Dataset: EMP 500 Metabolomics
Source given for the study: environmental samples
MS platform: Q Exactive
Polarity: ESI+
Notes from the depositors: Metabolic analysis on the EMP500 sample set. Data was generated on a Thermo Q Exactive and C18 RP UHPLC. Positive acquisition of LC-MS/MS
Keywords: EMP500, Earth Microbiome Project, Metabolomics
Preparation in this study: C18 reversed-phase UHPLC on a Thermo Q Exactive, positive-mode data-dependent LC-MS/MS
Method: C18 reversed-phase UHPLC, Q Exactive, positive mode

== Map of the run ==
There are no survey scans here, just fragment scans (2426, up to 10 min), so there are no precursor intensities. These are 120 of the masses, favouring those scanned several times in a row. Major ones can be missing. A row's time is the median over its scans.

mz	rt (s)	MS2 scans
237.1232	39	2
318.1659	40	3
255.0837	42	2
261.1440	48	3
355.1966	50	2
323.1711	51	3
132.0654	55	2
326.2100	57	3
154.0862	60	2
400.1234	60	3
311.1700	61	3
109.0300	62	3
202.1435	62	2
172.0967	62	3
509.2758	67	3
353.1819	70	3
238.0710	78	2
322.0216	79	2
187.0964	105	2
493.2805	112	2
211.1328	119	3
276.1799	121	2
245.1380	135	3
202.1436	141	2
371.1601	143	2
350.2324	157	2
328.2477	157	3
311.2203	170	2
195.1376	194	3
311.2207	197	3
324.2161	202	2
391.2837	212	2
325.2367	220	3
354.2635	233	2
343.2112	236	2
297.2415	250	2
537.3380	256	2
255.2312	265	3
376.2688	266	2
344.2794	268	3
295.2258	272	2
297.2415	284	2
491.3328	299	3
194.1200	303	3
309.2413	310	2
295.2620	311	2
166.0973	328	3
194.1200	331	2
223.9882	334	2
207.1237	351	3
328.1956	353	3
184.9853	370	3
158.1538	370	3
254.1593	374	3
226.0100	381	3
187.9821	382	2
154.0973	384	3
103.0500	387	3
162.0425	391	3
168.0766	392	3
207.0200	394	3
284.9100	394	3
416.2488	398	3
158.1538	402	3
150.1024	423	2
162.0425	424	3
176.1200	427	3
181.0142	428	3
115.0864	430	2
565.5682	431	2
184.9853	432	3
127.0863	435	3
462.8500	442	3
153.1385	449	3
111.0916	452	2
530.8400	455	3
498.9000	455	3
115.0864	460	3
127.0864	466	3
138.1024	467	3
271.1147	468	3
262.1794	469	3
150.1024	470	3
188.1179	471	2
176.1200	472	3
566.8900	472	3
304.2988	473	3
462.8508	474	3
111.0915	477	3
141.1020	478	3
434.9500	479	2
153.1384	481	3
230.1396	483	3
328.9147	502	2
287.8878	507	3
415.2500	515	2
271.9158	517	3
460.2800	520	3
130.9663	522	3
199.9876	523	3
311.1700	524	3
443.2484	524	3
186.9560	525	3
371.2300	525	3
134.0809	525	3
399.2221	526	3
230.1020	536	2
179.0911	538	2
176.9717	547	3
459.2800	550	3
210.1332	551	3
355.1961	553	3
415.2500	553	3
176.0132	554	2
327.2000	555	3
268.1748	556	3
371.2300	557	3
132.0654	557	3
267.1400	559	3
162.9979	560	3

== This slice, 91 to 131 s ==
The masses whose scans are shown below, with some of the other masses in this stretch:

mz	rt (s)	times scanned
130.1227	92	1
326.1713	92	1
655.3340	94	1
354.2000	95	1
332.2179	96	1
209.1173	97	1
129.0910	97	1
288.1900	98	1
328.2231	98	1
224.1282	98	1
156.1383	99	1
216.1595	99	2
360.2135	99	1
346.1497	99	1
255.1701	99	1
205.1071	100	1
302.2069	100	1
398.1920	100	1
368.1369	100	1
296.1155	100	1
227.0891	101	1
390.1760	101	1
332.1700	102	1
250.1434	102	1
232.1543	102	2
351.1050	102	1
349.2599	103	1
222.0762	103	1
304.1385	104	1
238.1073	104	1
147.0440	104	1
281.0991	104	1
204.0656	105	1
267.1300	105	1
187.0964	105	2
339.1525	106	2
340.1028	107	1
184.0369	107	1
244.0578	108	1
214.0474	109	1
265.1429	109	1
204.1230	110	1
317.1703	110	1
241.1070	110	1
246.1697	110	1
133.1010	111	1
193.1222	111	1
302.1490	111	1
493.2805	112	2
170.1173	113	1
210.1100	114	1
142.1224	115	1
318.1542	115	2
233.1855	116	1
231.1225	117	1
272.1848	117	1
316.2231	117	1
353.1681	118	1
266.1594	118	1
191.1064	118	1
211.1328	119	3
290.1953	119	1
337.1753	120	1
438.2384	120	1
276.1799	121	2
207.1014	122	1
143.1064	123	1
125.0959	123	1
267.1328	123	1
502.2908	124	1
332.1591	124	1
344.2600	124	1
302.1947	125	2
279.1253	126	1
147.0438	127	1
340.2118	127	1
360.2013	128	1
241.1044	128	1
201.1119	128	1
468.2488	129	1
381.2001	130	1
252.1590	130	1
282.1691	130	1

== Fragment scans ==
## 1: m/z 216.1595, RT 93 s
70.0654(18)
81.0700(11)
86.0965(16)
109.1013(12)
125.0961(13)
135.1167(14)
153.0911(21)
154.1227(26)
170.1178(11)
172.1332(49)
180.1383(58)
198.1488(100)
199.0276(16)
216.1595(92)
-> Composition C11H22NO3+; not identified further. Estimated probability 0.99.
Annotated peaks: 216.1595 = C11H22NO3+ precursor | 198.1488 = C11H20NO2+ (H2O lost) | 180.1383 = C11H18NO+ (2 H2O lost) | 172.1332 = C9H18NO2+ (C2H4O lost) | 170.1178 = C9H16NO2+ (C2H6O lost) | 154.1227 = C9H16NO+ (C2H6O2 lost) | 153.0911 = C9H13O2+ | 135.1167 = C10H15+ | 125.0961 = C8H13O+ (C3H9NO2 lost) | 109.1013 = C8H13+ (C3H9NO3 lost) | 86.0965 = C5H12N+ (C6H10O3 lost) | 81.0700 = C6H9+ (C5H13NO3 lost) | 70.0654 = C4H8N+ (C7H14O3 lost)

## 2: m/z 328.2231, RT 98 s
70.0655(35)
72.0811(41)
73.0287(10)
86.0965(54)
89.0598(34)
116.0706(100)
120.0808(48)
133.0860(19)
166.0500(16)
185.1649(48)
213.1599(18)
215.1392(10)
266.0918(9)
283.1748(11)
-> Likely formula C16H29N3O4 ([M+H]+, ion C16H30N3O4+). Estimated probability 0.93. Likely class: Carboxylic acids and derivatives.
Chance of each structure for C16H29N3O4 [M+H]+: Ile-Val-Pro, CCC(C)C(N)C(=O)NC(C(=O)N1CCCC1C(=O)O)C(C)C 10% | Val-Ile-Pro, CCC(C)C(NC(=O)C(N)C(C)C)C(=O)N1CCCC1C(=O)O 8% | Leu-Val-Pro, CC(C)CC(N)C(=O)NC(C(=O)N1CCCC1C(=O)O)C(C)C 6% | Val-Leu-Pro, CC(C)CC(NC(=O)C(N)C(C)C)C(=O)N1CCCC1C(=O)O 4% | none of these 72%
Annotated peaks: 215.1392 = C10H19N2O3+ (C6H11NO lost) | 213.1599 = C11H21N2O2+ (C5H9NO2 lost) | 185.1649 = C10H21N2O+ (C6H9NO3 lost) | 166.0500 = C8H8NO3+ | 120.0808 = C8H10N+ | 116.0706 = C5H10NO2+ | 86.0965 = C5H12N+ | 73.0287 = C3H5O2+ | 72.0811 = C4H10N+ | 70.0655 = C4H8N+

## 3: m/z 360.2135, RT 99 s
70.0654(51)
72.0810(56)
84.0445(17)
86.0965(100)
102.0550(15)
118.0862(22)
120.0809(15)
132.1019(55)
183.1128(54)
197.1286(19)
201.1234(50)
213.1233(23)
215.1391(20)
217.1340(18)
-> Tentatively Glu-Val-Ile, CCC(C)C(NC(=O)C(NC(=O)C(N)CCC(=O)O)C(C)C)C(=O)O or a related isomer (C16H29N3O6, [M+H]+). Estimated probability 0.52.
Chance of each structure for C16H29N3O6 [M+H]+: Glu-Val-Ile, CCC(C)C(NC(=O)C(NC(=O)C(N)CCC(=O)O)C(C)C)C(=O)O 25% | Glu-Val-Leu, CC(C)CC(NC(=O)C(NC(=O)C(N)CCC(=O)O)C(C)C)C(=O)O 13% | none of these 62%
Annotated peaks: 217.1340 = C13H17N2O+ | 215.1391 = C10H19N2O3+ (C6H11NO3 lost) | 213.1233 = C10H17N2O3+ (C6H13NO3 lost) | 201.1234 = C9H17N2O3+ (C7H13NO3 lost) | 197.1286 = C10H17N2O2+ (C6H13NO4 lost) | 183.1128 = C9H15N2O2+ (C7H15NO4 lost) | 132.1019 = C6H14NO2+ | 120.0809 = C8H10N+ | 118.0862 = C5H12NO2+ | 102.0550 = C4H8NO2+ | 86.0965 = C5H12N+ | 84.0445 = C4H6NO+ | 72.0810 = C4H10N+ | 70.0654 = C4H8N+

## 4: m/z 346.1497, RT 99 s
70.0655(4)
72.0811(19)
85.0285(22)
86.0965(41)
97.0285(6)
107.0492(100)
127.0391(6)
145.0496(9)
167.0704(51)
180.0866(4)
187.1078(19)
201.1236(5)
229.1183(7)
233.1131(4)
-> Composition C15H24NO8+; not identified further. Estimated probability 0.99.
Annotated peaks: 167.0704 = C9H11O3+ (C6H13NO5 lost) | 145.0496 = C6H9O4+ | 127.0391 = C6H7O3+ | 107.0492 = C7H7O+ | 97.0285 = C5H5O2+ | 85.0285 = C4H5O2+

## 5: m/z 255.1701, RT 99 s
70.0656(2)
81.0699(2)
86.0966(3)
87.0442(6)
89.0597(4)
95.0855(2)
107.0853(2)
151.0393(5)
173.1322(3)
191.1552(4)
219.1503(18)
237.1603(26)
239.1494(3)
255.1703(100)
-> Tentative composition C13H23N2O3+. Estimated probability 0.85.
Annotated peaks: 255.1703 = C13H23N2O3+ precursor | 237.1603 = C13H21N2O2+ (H2O lost) | 219.1503 = C13H19N2O+ (2 H2O lost) | 191.1552 = C12H19N2+ (CH2O2 + H2O lost) | 107.0853 = C8H11+ (C5H12N2O3 lost) | 95.0855 = C7H11+ (C6H12N2O3 lost) | 87.0442 = C4H7O2+ (C9H16N2O lost) | 86.0966 = C5H12N+ (C8H11NO3 lost) | 81.0699 = C6H9+ (C7H14N2O3 lost) | 70.0656 = C4H8N+ (C9H15NO3 lost)

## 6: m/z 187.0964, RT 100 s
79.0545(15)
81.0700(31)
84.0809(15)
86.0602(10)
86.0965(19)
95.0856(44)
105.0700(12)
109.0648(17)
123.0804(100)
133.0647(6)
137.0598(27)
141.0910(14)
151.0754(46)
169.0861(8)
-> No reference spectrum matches. Formula: undetermined. Mass differences fit 2 H2O to 151.0754, CH2O2 to 141.0910, CH2O2 + H2O to 123.0804. By mass alone: 95.0856 C7H11+, 84.0809 C5H10N+, 81.0700 C6H9+, 79.0545 C6H7+.

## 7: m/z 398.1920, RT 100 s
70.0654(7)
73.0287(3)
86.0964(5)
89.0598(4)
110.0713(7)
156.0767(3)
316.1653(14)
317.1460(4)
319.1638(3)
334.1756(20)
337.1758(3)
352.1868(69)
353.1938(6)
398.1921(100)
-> Tentative composition C18H28N3O7+. Estimated probability 0.64.
Annotated peaks: 398.1921 = C18H28N3O7+ precursor | 352.1868 = C17H26N3O5+ (CH2O2 lost) | 337.1758 = C17H25N2O5+ (CH3NO2 lost) | 334.1756 = C17H24N3O4+ (CH2O2 + H2O lost) | 319.1638 = C17H23N2O4+ (CH5NO3 lost) | 316.1653 = C17H22N3O3+ | 156.0767 = C6H10N3O2+ | 110.0713 = C5H8N3+ | 89.0598 = C4H9O2+ | 86.0964 = C5H12N+ | 73.0287 = C3H5O2+ | 70.0654 = C4H8N+

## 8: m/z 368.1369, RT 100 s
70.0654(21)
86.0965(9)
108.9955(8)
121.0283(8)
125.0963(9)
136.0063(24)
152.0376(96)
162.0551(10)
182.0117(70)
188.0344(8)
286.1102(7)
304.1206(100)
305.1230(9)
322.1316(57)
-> Likely formula C14H25NO8S ([M+H]+, ion C14H26NO8S+). Estimated probability 0.94.
Chance of each structure for C14H25NO8S [M+H]+: O=C(O)CCCCCCCC(=O)CC(NCCS(=O)(=O)O)C(=O)O (in silico) 16% | none of these 84%
Annotated peaks: 322.1316 = C13H24NO6S+ (CH2O2 lost) | 304.1206 = C13H22NO5S+ (CH2O2 + H2O lost) | 286.1102 = C13H20NO4S+ | 188.0344 = C10H6NO3+ | 182.0117 = C4H8NO5S+ (C10H18O3 lost) | 162.0551 = C9H8NO2+ | 152.0376 = C4H10NO3S+ | 136.0063 = C3H6NO3S+ | 125.0963 = C8H13O+ | 121.0283 = C7H5O2+ | 108.9955 = C2H5O3S+ | 86.0965 = C5H12N+ | 70.0654 = C4H8N+

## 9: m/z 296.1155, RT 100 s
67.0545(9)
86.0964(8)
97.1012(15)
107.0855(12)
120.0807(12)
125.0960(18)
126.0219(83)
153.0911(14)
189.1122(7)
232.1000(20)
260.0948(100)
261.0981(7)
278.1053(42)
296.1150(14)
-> Tentatively azelaoyltaurine, O=C(O)CCCCCCCC(=O)NCCS(=O)(=O)O (C11H21NO6S, [M+H]+). Estimated probability 0.60. Likely class: Fatty Acyls.
Chance of each structure for C11H21NO6S [M+H]+: azelaoyltaurine, O=C(O)CCCCCCCC(=O)NCCS(=O)(=O)O 60% | none of these 40%
Annotated peaks: 296.1150 = C11H22NO6S+ precursor | 278.1053 = C11H20NO5S+ (H2O lost) | 260.0948 = C11H18NO4S+ (2 H2O lost) | 232.1000 = C10H18NO3S+ (CH2O2 + H2O lost) | 189.1122 = C9H17O4+ (C2H5NO2S lost) | 153.0911 = C9H13O2+ | 126.0219 = C2H8NO3S+ (C9H14O3 lost) | 125.0960 = C8H13O+ (C3H9NO5S lost) | 120.0807 = C8H10N+ | 107.0855 = C8H11+ | 97.1012 = C7H13+ (C4H9NO6S lost) | 86.0964 = C5H12N+ | 67.0545 = C5H7+

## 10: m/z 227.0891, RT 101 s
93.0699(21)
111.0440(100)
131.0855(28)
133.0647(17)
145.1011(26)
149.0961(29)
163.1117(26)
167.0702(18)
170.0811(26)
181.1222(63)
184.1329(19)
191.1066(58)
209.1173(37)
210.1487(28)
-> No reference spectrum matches. Formula: undetermined.

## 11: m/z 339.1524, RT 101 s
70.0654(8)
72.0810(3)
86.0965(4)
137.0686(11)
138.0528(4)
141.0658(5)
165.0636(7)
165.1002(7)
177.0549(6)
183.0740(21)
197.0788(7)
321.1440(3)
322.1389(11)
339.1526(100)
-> Tentative composition C14H24N2NaO6+. Estimated probability 0.84.
Annotated peaks: 339.1526 = C14H24N2NaO6+ precursor | 197.0788 = C8H14NaO4+ (C6H10N2O2 lost) | 183.0740 = C6H12N2NaO3+ (C8H12O3 lost) | 177.0549 = C10H9O3+ | 165.1002 = C7H14N2NaO+ (C7H10O5 lost) | 165.0636 = C6H10N2NaO2+ (C8H14O4 lost) | 141.0658 = C6H9N2O2+ (C8H15NaO4 lost) | 138.0528 = C5H9NNaO2+ | 137.0686 = C5H10N2NaO+ | 86.0965 = C5H12N+ | 72.0810 = C4H10N+ | 70.0654 = C4H8N+

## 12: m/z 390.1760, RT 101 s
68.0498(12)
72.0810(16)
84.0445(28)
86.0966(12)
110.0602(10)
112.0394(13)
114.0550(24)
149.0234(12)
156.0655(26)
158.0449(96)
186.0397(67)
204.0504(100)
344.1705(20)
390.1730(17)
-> Tentative composition C17H28NO9+. Estimated probability 0.52.
Annotated peaks: 390.1730 = C17H28NO9+ precursor | 344.1705 = C16H26NO7+ (CH2O2 lost) | 204.0504 = C7H10NO6+ (C10H18O3 lost) | 186.0397 = C7H8NO5+ | 158.0449 = C6H8NO4+ | 156.0655 = C7H10NO3+ | 149.0234 = C8H5O3+ | 114.0550 = C5H8NO2+ | 112.0394 = C5H6NO2+ | 110.0602 = C6H8NO+ | 86.0966 = C5H12N+ | 84.0445 = C4H6NO+ | 72.0810 = C4H10N+ | 68.0498 = C4H6N+

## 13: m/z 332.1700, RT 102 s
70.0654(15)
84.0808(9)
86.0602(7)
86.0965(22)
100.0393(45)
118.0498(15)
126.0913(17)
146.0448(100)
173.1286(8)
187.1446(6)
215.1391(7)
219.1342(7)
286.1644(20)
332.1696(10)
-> Likely formula C15H25NO7 ([M+H]+, ion C15H26NO7+). Estimated probability 0.84. Likely class: Carboxylic acids and derivatives.
Annotated peaks: 332.1696 = C15H26NO7+ precursor | 286.1644 = C14H24NO5+ (CH2O2 lost) | 146.0448 = C5H8NO4+ (C10H18O3 lost) | 126.0913 = C7H12NO+ | 118.0498 = C4H8NO3+ | 100.0393 = C4H6NO2+ | 86.0965 = C5H12N+ | 86.0602 = C4H8NO+ | 84.0808 = C5H10N+ | 70.0654 = C4H8N+

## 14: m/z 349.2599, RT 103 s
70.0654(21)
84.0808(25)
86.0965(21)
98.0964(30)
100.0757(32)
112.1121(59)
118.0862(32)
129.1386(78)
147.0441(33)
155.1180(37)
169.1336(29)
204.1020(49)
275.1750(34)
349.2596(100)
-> Tentative composition C19H33N4O2+. Estimated probability 0.61.
Chance of each structure for C19H32N4O2 [M+H]+: 8-(4-hydroxyphenyl)-1,5,9,13-tetrazacycloheptadecan-6-one, OC1=NCCCNCCCCNCCCNC(c2ccc(O)cc2)C1 (in silico) 9% | 8-(3-hydroxyphenyl)-1,5,9,13-tetrazacycloheptadecan-6-one, O=C1CC(c2cccc(O)c2)NCCCNCCCCNCCCN1 4% | NCCCNCCCCNCCCNC(=O)C=Cc1ccc(O)cc1 (in silico) 3% | none of these 84%
Annotated peaks: 349.2596 = C19H33N4O2+ precursor | 275.1750 = C16H23N2O2+ (C3H10N2 lost) | 204.1020 = C12H14NO2+ (C7H19N3 lost) | 169.1336 = C9H17N2O+ (C10H16N2O lost) | 155.1180 = C8H15N2O+ (C11H18N2O lost) | 147.0441 = C9H7O2+ | 129.1386 = C7H17N2+ | 118.0862 = C5H12NO2+ | 112.1121 = C7H14N+ | 100.0757 = C5H10NO+ | 98.0964 = C6H12N+ | 86.0965 = C5H12N+ | 84.0808 = C5H10N+ | 70.0654 = C4H8N+

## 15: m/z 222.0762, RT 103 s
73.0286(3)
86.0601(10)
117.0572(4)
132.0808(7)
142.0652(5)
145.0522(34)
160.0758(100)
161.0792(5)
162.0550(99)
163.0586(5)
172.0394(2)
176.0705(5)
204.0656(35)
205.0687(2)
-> Composition C11H12NO4+; not identified further. Estimated probability 1.00.
Annotated peaks: 204.0656 = C11H10NO3+ (H2O lost) | 176.0705 = C10H10NO2+ (CH2O2 lost) | 162.0550 = C9H8NO2+ (C2H4O2 lost) | 160.0758 = C10H10NO+ (CH2O3 lost) | 145.0522 = C9H7NO+• | 142.0652 = C10H8N+ (CH4O4 lost) | 132.0808 = C9H10N+ (C2H2O4 lost) | 86.0601 = C4H8NO+ (C7H4O3 lost)

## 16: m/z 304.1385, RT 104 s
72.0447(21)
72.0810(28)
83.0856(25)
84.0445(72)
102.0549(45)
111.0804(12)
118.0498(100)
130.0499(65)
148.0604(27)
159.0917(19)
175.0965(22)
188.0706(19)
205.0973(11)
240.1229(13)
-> Likely formula C13H21NO7 ([M+H]+, ion C13H22NO7+). Estimated probability 0.94.
Chance of each structure for C13H21NO7 [M+H]+: O=C(O)CCCCCCC(=O)NC(CCC(=O)O)C(=O)O (in silico) 18% | none of these 82%
Annotated peaks: 240.1229 = C12H18NO4+ (CH2O2 + H2O lost) | 188.0706 = C11H10NO2+ | 175.0965 = C8H15O4+ (C5H7NO3 lost) | 148.0604 = C5H10NO4+ (C8H12O3 lost) | 130.0499 = C5H8NO3+ (C8H14O4 lost) | 118.0498 = C4H8NO3+ (C9H14O4 lost) | 111.0804 = C7H11O+ (C6H11NO6 lost) | 102.0549 = C4H8NO2+ | 84.0445 = C4H6NO+ | 83.0856 = C6H11+ | 72.0810 = C4H10N+ | 72.0447 = C3H6NO+

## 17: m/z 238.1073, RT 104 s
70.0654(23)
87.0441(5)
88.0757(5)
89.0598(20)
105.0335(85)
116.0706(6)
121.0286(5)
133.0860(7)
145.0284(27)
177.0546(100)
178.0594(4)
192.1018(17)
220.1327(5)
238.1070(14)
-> Likely formula C12H15NO4 ([M+H]+, ion C12H16NO4+). Estimated probability 0.82.
Chance of each structure for C12H15NO4 [M+H]+: 2-benzamido-5-hydroxypentanoic acid, O=C(NC(CCCO)C(=O)O)c1ccccc1 6% | 2-amino-5-benzoyloxypentanoic acid, NC(CCCOC(=O)c1ccccc1)C(=O)O 5% | none of these 89%
Annotated peaks: 238.1070 = C12H16NO4+ precursor | 192.1018 = C11H14NO2+ (CH2O2 lost) | 177.0546 = C10H9O3+ (C2H7NO lost) | 145.0284 = C9H5O2+ | 133.0860 = C6H13O3+ (C6H3NO lost) | 121.0286 = C7H5O2+ (C5H11NO2 lost) | 116.0706 = C5H10NO2+ (C7H6O2 lost) | 105.0335 = C7H5O+ (C5H11NO3 lost) | 89.0598 = C4H9O2+ (C8H7NO2 lost) | 88.0757 = C4H10NO+ (C8H6O3 lost) | 87.0441 = C4H7O2+ (C8H9NO2 lost) | 70.0654 = C4H8N+ (C8H8O4 lost)

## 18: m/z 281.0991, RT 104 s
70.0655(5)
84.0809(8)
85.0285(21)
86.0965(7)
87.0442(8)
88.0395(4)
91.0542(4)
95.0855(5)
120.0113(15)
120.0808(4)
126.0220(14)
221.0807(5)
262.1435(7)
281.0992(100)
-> Tentative composition C10H21N2O3S2+. The call may need more than this one scan. Estimated probability 0.71.
Chance of each structure for C10H20N2O3S2 [M+H]+: H-met-met-oh, CSCCC(N)C(=O)NC(CCSC)C(=O)O 47% | none of these 53%
Annotated peaks: 281.0992 = C10H21N2O3S2+ precursor | 126.0220 = C2H8NO3S+ (C8H13NS lost) | 120.0808 = C8H10N+ | 120.0113 = C3H6NO2S+ (C7H15NOS lost) | 95.0855 = C7H11+ (C3H10N2O3S2 lost) | 91.0542 = C7H7+ | 88.0395 = C3H6NO2+ (C7H15NOS2 lost) | 87.0442 = C4H7O2+ (C6H14N2OS2 lost) | 86.0965 = C5H12N+ (C5H9NO3S2 lost) | 85.0285 = C4H5O2+ (C6H16N2OS2 lost) | 84.0809 = C5H10N+ (C5H11NO3S2 lost) | 70.0655 = C4H8N+

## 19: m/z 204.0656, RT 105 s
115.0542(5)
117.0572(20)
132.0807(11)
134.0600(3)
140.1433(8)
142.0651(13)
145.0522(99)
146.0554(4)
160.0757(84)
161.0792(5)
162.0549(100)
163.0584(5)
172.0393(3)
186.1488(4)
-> Likely formula C11H9NO3 ([M+H]+, ion C11H10NO3+). Estimated probability 0.95.
Annotated peaks: 162.0549 = C9H8NO2+ (C2H2O lost) | 160.0757 = C10H10NO+ (CO2 lost) | 145.0522 = C9H7NO+• | 142.0651 = C10H8N+ (CH2O3 lost) | 132.0807 = C9H10N+ (C2O3 lost) | 117.0572 = C8H7N+• | 115.0542 = C9H7+ (C2H3NO3 lost)

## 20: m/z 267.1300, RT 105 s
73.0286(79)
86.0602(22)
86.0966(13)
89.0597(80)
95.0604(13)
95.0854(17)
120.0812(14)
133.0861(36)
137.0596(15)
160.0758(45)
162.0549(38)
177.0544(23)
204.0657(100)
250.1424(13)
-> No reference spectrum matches. Formula: undetermined. By mass alone: 133.0861 C6H13O3+, 95.0854 C7H11+, 95.0604 C5H7N2+, 89.0597 C4H9O2+, 86.0966 C5H12N+, 86.0602 C4H8NO+, 73.0286 C3H5O2+.

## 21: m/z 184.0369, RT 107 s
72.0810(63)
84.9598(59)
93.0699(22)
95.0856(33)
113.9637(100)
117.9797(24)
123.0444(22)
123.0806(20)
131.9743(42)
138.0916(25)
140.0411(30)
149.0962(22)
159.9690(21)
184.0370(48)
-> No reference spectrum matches. Formula: undetermined. By mass alone: 123.0444 C7H7O2+, 72.0810 C4H10N+.

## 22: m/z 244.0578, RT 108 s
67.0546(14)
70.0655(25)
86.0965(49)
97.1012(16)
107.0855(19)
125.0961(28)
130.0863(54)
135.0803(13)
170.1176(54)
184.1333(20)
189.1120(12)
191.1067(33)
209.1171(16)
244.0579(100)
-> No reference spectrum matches. Formula: undetermined. By mass alone: 86.0965 C5H12N+, 70.0655 C4H8N+, 67.0546 C5H7+.

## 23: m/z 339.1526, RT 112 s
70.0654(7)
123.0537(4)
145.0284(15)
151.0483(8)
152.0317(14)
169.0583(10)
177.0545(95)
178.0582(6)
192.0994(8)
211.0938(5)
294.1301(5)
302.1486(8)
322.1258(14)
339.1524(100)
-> Tentative composition C14H24N2NaO6+. A better scan would help confirm this. Estimated probability 0.73.
Annotated peaks: 339.1524 = C14H24N2NaO6+ precursor | 322.1258 = C14H21NNaO6+ (NH3 lost) | 294.1301 = C13H21NNaO5+ (CH3NO lost) | 211.0938 = C9H16NaO4+ (C5H8N2O2 lost) | 192.0994 = C9H15NNaO2+ (C5H9NO4 lost) | 177.0545 = C10H9O3+ | 169.0583 = C5H10N2NaO3+ (C9H14O3 lost) | 152.0317 = C5H7NNaO3+ (C9H17NO3 lost) | 151.0483 = C5H8N2NaO2+ (C9H16O4 lost) | 145.0284 = C9H5O2+ | 123.0537 = C4H8N2NaO+ | 70.0654 = C4H8N+

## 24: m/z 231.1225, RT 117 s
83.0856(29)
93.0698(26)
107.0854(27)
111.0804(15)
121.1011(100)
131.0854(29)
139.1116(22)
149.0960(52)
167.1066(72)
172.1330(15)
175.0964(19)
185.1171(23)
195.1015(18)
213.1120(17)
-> Composition C11H19O5+; not identified further. Estimated probability 0.99.
Annotated peaks: 213.1120 = C11H17O4+ (H2O lost) | 195.1015 = C11H15O3+ (2 H2O lost) | 185.1171 = C10H17O3+ (CH2O2 lost) | 175.0964 = C8H15O4+ (C3H4O lost) | 167.1066 = C10H15O2+ (CH2O2 + H2O lost) | 149.0960 = C10H13O+ | 139.1116 = C9H15O+ (C2H4O4 lost) | 131.0854 = C10H11+ | 121.1011 = C9H13+ (C2H6O5 lost) | 111.0804 = C7H11O+ (C4H8O4 lost) | 107.0854 = C8H11+ (C3H8O5 lost) | 93.0698 = C7H9+ (C4H10O5 lost) | 83.0856 = C6H11+ (C5H8O5 lost)

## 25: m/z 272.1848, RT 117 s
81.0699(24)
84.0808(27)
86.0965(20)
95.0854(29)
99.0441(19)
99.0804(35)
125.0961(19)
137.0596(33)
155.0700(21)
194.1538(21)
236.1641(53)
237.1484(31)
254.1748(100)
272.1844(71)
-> Composition C14H26NO4+; not identified further. Estimated probability 0.97.
Annotated peaks: 272.1844 = C14H26NO4+ precursor | 254.1748 = C14H24NO3+ (H2O lost) | 237.1484 = C14H21O3+ (H2O + NH3 lost) | 236.1641 = C14H22NO2+ (2 H2O lost) | 194.1538 = C12H20NO+ (C2H6O3 lost) | 155.0700 = C8H11O3+ (C6H15NO lost) | 137.0596 = C8H9O2+ | 125.0961 = C8H13O+ (C6H13NO3 lost) | 99.0804 = C6H11O+ (C8H15NO3 lost) | 99.0441 = C5H7O2+ (C9H19NO2 lost) | 95.0854 = C7H11+ (C7H15NO4 lost) | 86.0965 = C5H12N+ (C9H14O4 lost) | 84.0808 = C5H10N+ (C9H16O4 lost) | 81.0699 = C6H9+ (C8H17NO4 lost)

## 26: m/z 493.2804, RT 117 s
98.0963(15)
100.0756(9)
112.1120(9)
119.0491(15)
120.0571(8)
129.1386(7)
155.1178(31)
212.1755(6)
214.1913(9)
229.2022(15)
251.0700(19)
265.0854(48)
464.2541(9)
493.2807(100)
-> Tentatively O=C1C2c3cc(ccc3OC2c2ccc(O)cc2)C2CC(O)=NCCCN1CCCCNCCCN2 or a related isomer (C28H36N4O4, [M+H]+). Estimated probability 0.52.
Chance of each structure for C28H36N4O4 [M+H]+: O=C1C2c3cc(ccc3OC2c2ccc(O)cc2)C2CC(O)=NCCCN1CCCCNCCCN2 35% | O=C1CC2NCCCNCCCCN(CCCN1)C(=O)C=Cc1ccc(O)c(c1)Oc1ccc2cc1 12% | O=C1CC2NCCCNCCCCN(CCCN1)C(=O)C1c3c(cccc32)OC1c1ccc(O)cc1 11% | O=C1CC2NCCCCNCCCN(CCCN1)C(=O)C1c3cc2ccc3OC1c1ccc(O)cc1 6% | none of these 36%
Annotated peaks: 493.2807 = C28H37N4O4+ precursor | 464.2541 = C27H34N3O4+ (CH3N lost) | 265.0854 = C17H13O3+ | 251.0700 = C16H11O3+ | 229.2022 = C11H25N4O+ | 214.1913 = C11H24N3O+ | 212.1755 = C11H22N3O+ | 155.1178 = C8H15N2O+ | 129.1386 = C7H17N2+ | 120.0571 = C8H8O+• | 119.0491 = C8H7O+ | 112.1120 = C7H14N+ | 100.0756 = C5H10NO+ | 98.0963 = C6H12N+

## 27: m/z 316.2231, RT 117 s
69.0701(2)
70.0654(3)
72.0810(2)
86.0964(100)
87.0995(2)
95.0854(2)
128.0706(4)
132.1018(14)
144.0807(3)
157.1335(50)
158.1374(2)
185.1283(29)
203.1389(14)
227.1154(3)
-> Likely formula C15H29N3O4 ([M+H]+, ion C15H30N3O4+). Estimated probability 0.98.
Chance of each structure for C15H29N3O4 [M+H]+: Ala-Ile-Ile, CCC(C)C(NC(=O)C(NC(=O)C(C)N)C(C)CC)C(=O)O 8% | Ala-Ile-Leu, CCC(C)C(NC(=O)C(C)N)C(=O)NC(CC(C)C)C(=O)O 6% | Ala-Leu-Ile, CCC(C)C(NC(=O)C(CC(C)C)NC(=O)C(C)N)C(=O)O 5% | Ala-Leu-Leu, CC(C)CC(NC(=O)C(CC(C)C)NC(=O)C(C)N)C(=O)O 3% | none of these 78%
Annotated peaks: 203.1389 = C9H19N2O3+ (C6H11NO lost) | 185.1283 = C9H17N2O2+ (C6H13NO2 lost) | 157.1335 = C8H17N2O+ (C7H13NO3 lost) | 132.1018 = C6H14NO2+ (C9H16N2O2 lost) | 128.0706 = C6H10NO2+ (C9H20N2O2 lost) | 86.0964 = C5H12N+

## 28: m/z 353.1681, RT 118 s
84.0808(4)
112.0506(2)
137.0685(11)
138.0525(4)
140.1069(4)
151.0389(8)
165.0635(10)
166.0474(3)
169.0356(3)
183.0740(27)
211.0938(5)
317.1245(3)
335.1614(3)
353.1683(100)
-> Tentative composition C15H26N2NaO6+. Estimated probability 0.80.
Annotated peaks: 353.1683 = C15H26N2NaO6+ precursor | 211.0938 = C9H16NaO4+ (C6H10N2O2 lost) | 183.0740 = C6H12N2NaO3+ (C9H14O3 lost) | 166.0474 = C6H9NNaO3+ (C9H17NO3 lost) | 165.0635 = C6H10N2NaO2+ (C9H16O4 lost) | 151.0389 = C8H7O3+ | 140.1069 = C8H14NO+ | 138.0525 = C5H9NNaO2+ | 137.0685 = C5H10N2NaO+ | 84.0808 = C5H10N+

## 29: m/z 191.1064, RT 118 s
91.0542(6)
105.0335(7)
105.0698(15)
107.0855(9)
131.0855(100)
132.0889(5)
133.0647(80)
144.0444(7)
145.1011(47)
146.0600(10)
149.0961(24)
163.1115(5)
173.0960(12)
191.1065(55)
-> Composition C12H15O2+; not identified further. Estimated probability 1.00.
Annotated peaks: 191.1065 = C12H15O2+ precursor | 173.0960 = C12H13O+ (H2O lost) | 163.1115 = C11H15O+ (CO lost) | 149.0961 = C10H13O+ (C2H2O lost) | 145.1011 = C11H13+ (CH2O2 lost) | 133.0647 = C9H9O+ (C3H6O lost) | 131.0855 = C10H11+ (C2H4O2 lost) | 107.0855 = C8H11+ (C4H4O2 lost) | 105.0698 = C8H9+ (C4H6O2 lost) | 105.0335 = C7H5O+ (C5H10O lost) | 91.0542 = C7H7+ (C5H8O2 lost)

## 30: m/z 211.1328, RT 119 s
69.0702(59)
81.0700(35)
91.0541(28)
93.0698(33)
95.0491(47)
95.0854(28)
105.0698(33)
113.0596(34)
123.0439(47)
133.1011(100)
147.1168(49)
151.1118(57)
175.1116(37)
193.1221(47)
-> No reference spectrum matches. Formula: undetermined. Mass differences fit H2O to 193.1221, 2 H2O to 175.1116, C2H4O2 to 151.1118, CH2O2 + H2O to 147.1168. By mass alone: 147.1168 C11H15+, 133.1011 C10H13+, 105.0698 C8H9+, 95.0854 C7H11+, 93.0698 C7H9+, 91.0541 C7H7+, 81.0700 C6H9+, 69.0702 C5H9+.

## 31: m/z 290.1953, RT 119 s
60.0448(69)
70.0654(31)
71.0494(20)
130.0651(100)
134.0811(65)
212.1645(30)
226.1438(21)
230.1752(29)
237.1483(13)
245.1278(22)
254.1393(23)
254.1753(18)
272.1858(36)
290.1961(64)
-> Tentative composition C14H28NO5+. Estimated probability 0.80.
Annotated peaks: 290.1961 = C14H28NO5+ precursor | 272.1858 = C14H26NO4+ (H2O lost) | 254.1753 = C14H24NO3+ (2 H2O lost) | 237.1483 = C14H21O3+ (2 H2O + NH3 lost) | 230.1752 = C12H24NO3+ (C2H4O2 lost) | 226.1438 = C12H20NO3+ | 212.1645 = C12H22NO2+ (C2H6O3 lost) | 134.0811 = C5H12NO3+ (C9H16O2 lost) | 130.0651 = C9H8N+ | 71.0494 = C4H7O+ | 70.0654 = C4H8N+ | 60.0448 = C2H6NO+

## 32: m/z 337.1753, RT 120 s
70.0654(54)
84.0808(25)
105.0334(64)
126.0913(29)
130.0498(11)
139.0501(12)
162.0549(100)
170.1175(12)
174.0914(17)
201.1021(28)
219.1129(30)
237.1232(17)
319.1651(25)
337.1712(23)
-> Tentative composition C17H25N2O5+. Estimated probability 0.57.
Annotated peaks: 319.1651 = C17H23N2O4+ (H2O lost) | 237.1232 = C12H17N2O3+ (C5H8O2 lost) | 219.1129 = C12H15N2O2+ (C5H10O3 lost) | 201.1021 = C12H13N2O+ (C5H12O4 lost) | 174.0914 = C11H12NO+ (C6H13NO4 lost) | 170.1175 = C9H16NO2+ (C8H9NO3 lost) | 162.0549 = C9H8NO2+ (C8H17NO3 lost) | 139.0501 = C6H7N2O2+ (C11H18O3 lost) | 130.0498 = C5H8NO3+ | 126.0913 = C7H12NO+ | 105.0334 = C7H5O+ | 84.0808 = C5H10N+ | 70.0654 = C4H8N+

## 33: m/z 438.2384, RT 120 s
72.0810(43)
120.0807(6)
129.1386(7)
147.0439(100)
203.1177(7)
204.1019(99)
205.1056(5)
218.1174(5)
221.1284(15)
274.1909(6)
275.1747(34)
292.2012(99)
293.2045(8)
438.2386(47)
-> Level 3: C25H31N3O4 | [M+H]+ | Dicoumaroyl Spermidine or isomer | O=C(C=Cc1ccc(O)cc1)NCCCCNCCCNC(=O)C=Cc1ccc(O)cc1.
Annotated peaks: 438.2386 = C25H32N3O4+ precursor | 292.2012 = C16H26N3O2+ (C9H6O2 lost) | 275.1747 = C16H23N2O2+ (C9H9NO2 lost) | 274.1909 = C16H24N3O+ (C9H8O3 lost) | 221.1284 = C12H17N2O2+ | 204.1019 = C12H14NO2+ | 203.1177 = C12H15N2O+ | 147.0439 = C9H7O2+ | 129.1386 = C7H17N2+ | 72.0810 = C4H10N+

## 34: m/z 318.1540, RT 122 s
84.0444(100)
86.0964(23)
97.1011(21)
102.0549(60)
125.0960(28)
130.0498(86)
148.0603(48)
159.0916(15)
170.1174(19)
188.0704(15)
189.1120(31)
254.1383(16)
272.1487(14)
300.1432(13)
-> Likely formula C14H23NO7 ([M+H]+, ion C14H24NO7+). Estimated probability 0.99.
Chance of each structure for C14H23NO7 [M+H]+: O=C(O)CCCCCCCC(=O)NC(CCC(=O)O)C(=O)O (in silico) 22% | none of these 78%
Annotated peaks: 300.1432 = C14H22NO6+ (H2O lost) | 272.1487 = C13H22NO5+ (CH2O2 lost) | 254.1383 = C13H20NO4+ (CH2O2 + H2O lost) | 189.1120 = C9H17O4+ (C5H7NO3 lost) | 188.0704 = C11H10NO2+ | 170.1174 = C9H16NO2+ (C5H8O5 lost) | 148.0603 = C5H10NO4+ (C9H14O3 lost) | 130.0498 = C5H8NO3+ (C9H16O4 lost) | 125.0960 = C8H13O+ (C6H11NO6 lost) | 102.0549 = C4H8NO2+ | 97.1011 = C7H13+ | 86.0964 = C5H12N+ | 84.0444 = C4H6NO+

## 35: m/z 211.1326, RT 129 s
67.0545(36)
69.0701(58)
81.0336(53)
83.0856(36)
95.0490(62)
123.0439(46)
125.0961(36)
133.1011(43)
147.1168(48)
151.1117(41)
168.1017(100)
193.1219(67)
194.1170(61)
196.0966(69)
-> Likely formula C12H18O3 ([M+H]+, ion C12H19O3+). Estimated probability 0.85.
Chance of each structure for C12H18O3 [M+H]+: Jasmonic acid, CCC=CCC1C(=O)CCC1CC(=O)O 28% | none of these 72%
Annotated peaks: 193.1219 = C12H17O2+ (H2O lost) | 151.1117 = C10H15O+ (C2H4O2 lost) | 147.1168 = C11H15+ (CH2O2 + H2O lost) | 133.1011 = C10H13+ (C2H6O3 lost) | 125.0961 = C8H13O+ (C4H6O2 lost) | 123.0439 = C7H7O2+ (C5H12O lost) | 95.0490 = C6H7O+ (C6H12O2 lost) | 83.0856 = C6H11+ (C6H8O3 lost) | 81.0336 = C5H5O+ (C7H14O2 lost) | 69.0701 = C5H9+ (C7H10O3 lost) | 67.0545 = C5H7+ (C7H12O3 lost)

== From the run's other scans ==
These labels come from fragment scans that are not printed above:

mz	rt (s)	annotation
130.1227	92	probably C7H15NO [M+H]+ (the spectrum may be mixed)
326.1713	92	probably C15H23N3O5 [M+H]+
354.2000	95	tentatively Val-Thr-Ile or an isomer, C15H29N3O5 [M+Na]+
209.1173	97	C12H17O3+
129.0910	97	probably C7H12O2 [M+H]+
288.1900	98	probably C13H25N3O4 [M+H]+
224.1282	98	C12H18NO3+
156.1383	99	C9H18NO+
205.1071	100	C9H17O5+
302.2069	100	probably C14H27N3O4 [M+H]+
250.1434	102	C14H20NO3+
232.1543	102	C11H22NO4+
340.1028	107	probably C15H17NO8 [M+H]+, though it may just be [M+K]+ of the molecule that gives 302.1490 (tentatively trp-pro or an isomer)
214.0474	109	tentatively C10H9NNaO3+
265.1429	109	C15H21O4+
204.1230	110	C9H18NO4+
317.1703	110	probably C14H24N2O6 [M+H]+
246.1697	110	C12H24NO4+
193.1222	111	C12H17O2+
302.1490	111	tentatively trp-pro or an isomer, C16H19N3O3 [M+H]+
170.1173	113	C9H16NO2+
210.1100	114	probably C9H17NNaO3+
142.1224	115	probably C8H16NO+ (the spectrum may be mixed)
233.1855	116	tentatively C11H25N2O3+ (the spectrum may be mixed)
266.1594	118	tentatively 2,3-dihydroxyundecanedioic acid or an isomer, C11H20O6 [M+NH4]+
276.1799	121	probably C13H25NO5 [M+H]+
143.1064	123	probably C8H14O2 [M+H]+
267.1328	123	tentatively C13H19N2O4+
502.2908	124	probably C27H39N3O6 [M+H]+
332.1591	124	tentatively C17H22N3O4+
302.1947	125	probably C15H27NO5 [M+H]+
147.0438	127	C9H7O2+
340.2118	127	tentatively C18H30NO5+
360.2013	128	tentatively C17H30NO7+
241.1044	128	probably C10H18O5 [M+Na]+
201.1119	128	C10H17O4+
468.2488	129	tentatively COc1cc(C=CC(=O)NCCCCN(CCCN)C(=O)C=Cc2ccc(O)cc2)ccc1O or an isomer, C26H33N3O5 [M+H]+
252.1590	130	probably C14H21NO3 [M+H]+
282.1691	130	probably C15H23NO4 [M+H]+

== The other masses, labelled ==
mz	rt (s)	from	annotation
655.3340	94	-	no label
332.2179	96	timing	probably [M+H]+ of the molecule that gives 354.2000 (tentatively Val-Thr-Ile or an isomer)
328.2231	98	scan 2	probably C16H29N3O4 [M+H]+
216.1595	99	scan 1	C11H22NO3+
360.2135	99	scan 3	tentatively Glu-Val-Ile or an isomer, C16H29N3O6 [M+H]+
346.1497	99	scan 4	C15H24NO8+
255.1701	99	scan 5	tentatively C13H23N2O3+
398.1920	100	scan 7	tentatively C18H28N3O7+
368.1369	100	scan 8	probably C14H25NO8S [M+H]+
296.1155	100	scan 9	tentatively azelaoyltaurine, C11H21NO6S [M+H]+
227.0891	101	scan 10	no label
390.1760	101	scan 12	tentatively C17H28NO9+
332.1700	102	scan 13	probably C15H25NO7 [M+H]+
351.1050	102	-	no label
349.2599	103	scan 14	tentatively C19H33N4O2+
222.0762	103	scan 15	C11H12NO4+
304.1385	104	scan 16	probably C13H21NO7 [M+H]+
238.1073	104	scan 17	probably C12H15NO4 [M+H]+
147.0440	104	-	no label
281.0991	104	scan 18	tentatively C10H21N2O3S2+
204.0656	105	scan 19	probably C11H9NO3 [M+H]+
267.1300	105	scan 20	no label
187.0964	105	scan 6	no label
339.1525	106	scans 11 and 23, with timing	probably [M+Na]+ of the molecule that gives 317.1703 (C14H24N2O6)
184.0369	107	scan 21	no label
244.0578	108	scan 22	no label
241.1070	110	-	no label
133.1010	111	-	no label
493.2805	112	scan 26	tentatively O=C1C2c3cc(ccc3OC2c2ccc(O)cc2)C2CC(O)=NCCCN1CCCCNCCCN2 or an isomer, C28H36N4O4 [M+H]+
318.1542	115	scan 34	probably C14H23NO7 [M+H]+
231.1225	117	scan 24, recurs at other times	C11H19O5+ (perhaps background, or a peak's tail)
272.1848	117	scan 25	C14H26NO4+
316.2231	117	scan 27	probably C15H29N3O4 [M+H]+
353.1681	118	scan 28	tentatively C15H26N2NaO6+
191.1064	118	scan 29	C12H15O2+
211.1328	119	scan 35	probably C12H18O3 [M+H]+
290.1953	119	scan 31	tentatively C14H28NO5+
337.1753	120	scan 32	tentatively C17H25N2O5+
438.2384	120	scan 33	tentatively Dicoumaroyl Spermidine or an isomer, C25H31N3O4 [M+H]+
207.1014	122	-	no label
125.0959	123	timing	probably [M+H-H2O]+ of the molecule that gives 143.1064 (C8H14O2)
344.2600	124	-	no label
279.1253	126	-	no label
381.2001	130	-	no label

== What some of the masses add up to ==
- At 95 s, 2 masses probably come from one molecule, tentatively Val-Thr-Ile or an isomer (C15H29N3O5): 354.2000 [M+Na]+ and 332.2179 [M+H]+.
- At 110 s, 2 masses probably come from one molecule, C14H24N2O6: 317.1703 [M+H]+ and 339.1525 [M+Na]+.
- At 123 s, 2 masses probably come from one molecule, C8H14O2: 143.1064 [M+H]+ and 125.0959 [M+H-H2O]+.